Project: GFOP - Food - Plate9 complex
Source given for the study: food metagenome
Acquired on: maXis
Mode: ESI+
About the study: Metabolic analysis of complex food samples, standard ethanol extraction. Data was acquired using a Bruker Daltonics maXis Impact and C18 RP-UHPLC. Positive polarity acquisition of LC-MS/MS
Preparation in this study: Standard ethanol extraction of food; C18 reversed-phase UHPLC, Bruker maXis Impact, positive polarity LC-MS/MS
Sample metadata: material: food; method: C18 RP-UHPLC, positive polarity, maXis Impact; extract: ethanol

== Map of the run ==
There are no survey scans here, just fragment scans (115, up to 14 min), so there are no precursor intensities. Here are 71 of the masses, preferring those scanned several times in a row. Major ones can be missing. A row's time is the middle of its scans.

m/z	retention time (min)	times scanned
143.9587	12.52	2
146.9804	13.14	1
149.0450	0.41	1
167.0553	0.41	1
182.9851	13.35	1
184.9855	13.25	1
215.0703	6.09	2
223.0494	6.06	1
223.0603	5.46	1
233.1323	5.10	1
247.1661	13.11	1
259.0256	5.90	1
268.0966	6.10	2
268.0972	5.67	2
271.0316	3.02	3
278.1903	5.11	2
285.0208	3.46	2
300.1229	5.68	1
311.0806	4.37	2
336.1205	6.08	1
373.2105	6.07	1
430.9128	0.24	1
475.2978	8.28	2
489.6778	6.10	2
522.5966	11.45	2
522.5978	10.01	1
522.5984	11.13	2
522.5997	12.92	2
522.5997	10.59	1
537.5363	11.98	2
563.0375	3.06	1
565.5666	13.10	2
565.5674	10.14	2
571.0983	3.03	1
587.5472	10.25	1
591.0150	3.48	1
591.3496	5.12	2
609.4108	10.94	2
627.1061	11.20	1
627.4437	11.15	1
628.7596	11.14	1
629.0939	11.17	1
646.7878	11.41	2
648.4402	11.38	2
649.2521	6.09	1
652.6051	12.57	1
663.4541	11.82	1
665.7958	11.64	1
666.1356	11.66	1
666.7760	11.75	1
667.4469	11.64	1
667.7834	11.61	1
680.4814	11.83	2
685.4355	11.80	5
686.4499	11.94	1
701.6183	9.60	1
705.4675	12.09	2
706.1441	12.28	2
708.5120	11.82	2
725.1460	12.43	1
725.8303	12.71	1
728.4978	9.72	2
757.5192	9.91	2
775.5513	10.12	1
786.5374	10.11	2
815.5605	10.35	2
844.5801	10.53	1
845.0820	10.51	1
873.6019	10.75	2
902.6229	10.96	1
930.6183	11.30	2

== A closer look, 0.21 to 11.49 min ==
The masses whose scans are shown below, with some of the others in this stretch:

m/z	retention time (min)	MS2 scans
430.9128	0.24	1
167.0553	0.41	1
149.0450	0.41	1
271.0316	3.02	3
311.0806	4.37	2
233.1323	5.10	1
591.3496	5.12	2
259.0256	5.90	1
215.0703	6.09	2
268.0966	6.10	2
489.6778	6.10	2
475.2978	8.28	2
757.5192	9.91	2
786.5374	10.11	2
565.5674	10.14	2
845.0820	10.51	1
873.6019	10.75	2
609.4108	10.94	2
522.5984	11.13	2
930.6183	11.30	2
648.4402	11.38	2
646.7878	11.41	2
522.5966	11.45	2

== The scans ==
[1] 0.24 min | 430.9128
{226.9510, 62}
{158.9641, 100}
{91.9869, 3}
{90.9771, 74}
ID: Likely salt cluster ion. Estimated probability 0.80.

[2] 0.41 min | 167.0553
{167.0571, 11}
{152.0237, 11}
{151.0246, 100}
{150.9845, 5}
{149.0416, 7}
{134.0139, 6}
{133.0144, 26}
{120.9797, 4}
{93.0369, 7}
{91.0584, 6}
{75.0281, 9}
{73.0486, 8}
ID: Tentative composition C5H11O6+. This spectrum alone may not be enough to confirm it. Estimated probability 0.67.
Possible structures for C5H10O6 [M+H]+ (probability):
0.22 Xylonic acid, O=C(O)C(O)C(O)C(O)CO
0.03 Xylan,Birch, OC1OC(O)C(O)C(O)C1O
0.75 none of these
Peak assignments:
167.0571 = C5H11O6+ precursor
151.0246 = C4H7O6+ (loss of CH4)

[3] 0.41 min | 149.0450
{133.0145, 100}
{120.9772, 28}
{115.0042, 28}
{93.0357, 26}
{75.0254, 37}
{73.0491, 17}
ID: Tentative composition C6H13S2+.

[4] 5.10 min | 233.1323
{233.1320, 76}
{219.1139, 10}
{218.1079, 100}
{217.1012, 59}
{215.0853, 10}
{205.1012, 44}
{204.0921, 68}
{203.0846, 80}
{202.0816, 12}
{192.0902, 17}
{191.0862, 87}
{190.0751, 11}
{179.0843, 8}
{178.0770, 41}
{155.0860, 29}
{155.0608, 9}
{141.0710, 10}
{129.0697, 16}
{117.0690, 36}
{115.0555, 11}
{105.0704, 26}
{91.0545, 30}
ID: Composition C18H17+; not identified further. Estimated probability 1.00. Class: Dibenzocycloheptenes.
Peak assignments:
233.1320 = C18H17+ precursor
217.1012 = C17H13+ (loss of CH4)
205.1012 = C16H13+ (loss of C2H4)
203.0846 = C16H11+ (loss of C2H6)
191.0862 = C15H11+ (loss of C3H6)
178.0770 = C14H10+•
155.0860 = C12H11+ (loss of C6H6)
141.0710 = C11H9+ (loss of C7H8)
129.0697 = C10H9+
105.0704 = C8H9+
91.0545 = C7H7+

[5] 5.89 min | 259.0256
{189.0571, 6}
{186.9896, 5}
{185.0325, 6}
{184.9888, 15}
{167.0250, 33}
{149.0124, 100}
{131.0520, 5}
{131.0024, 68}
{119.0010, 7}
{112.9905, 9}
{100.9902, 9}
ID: Likely metal adduct ion. Estimated probability 0.82.

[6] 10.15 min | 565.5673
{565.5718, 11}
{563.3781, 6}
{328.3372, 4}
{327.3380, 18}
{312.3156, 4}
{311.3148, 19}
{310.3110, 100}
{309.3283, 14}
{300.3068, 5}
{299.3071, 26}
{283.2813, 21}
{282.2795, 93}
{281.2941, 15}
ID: [M+H]+ of C36H72N2O2; probably N-[2-(hexadecanoylamino)ethyl]octadecanamide, CCCCCCCCCCCCCCCCCC(=O)NCCNC(=O)CCCCCCCCCCCCCCC or a near isomer. Estimated probability 0.73. Class: Fatty Acyls.
Peak assignments:
565.5718 = C36H73N2O2+ precursor
327.3380 = C20H43N2O+
310.3110 = C20H40NO+
309.3283 = C20H41N2+
299.3071 = C18H39N2O+
282.2795 = C18H36NO+
281.2941 = C18H37N2+

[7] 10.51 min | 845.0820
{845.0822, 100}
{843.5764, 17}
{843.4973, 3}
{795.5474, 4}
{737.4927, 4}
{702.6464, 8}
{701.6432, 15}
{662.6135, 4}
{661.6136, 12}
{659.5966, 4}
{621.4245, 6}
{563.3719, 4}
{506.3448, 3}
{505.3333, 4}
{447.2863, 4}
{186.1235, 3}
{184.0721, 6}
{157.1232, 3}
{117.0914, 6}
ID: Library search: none. No formula scored well. Fragments with one fitting formula: 157.1232 C9H17O2+, 117.0914 C6H13O2+.

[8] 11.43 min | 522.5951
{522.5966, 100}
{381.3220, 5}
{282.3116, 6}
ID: Likely inorganic or metal-containing ion. This scan alone may not settle the call. Estimated probability 0.72.

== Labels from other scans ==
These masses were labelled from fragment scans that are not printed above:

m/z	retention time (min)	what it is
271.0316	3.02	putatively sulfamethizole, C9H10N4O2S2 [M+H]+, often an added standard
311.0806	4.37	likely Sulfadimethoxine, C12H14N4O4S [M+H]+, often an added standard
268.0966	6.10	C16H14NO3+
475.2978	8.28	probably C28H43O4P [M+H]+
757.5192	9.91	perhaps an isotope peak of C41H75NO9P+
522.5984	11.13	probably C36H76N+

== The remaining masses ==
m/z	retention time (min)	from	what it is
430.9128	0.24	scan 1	probably a salt cluster ion
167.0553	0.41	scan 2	tentatively C5H11O6+
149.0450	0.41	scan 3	tentatively C6H13S2+
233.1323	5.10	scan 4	C18H17+
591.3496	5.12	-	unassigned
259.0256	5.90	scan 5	probably a metal adduct ion
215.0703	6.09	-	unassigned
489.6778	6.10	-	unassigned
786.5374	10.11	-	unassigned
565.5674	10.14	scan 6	likely N-[2-(hexadecanoylamino)ethyl]octadecanamide or an isomer, C36H72N2O2 [M+H]+, usually a lab contaminant
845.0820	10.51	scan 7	unassigned
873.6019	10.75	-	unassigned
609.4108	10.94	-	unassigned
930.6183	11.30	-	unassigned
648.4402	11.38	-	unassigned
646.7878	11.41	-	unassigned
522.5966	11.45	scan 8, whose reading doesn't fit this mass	unassigned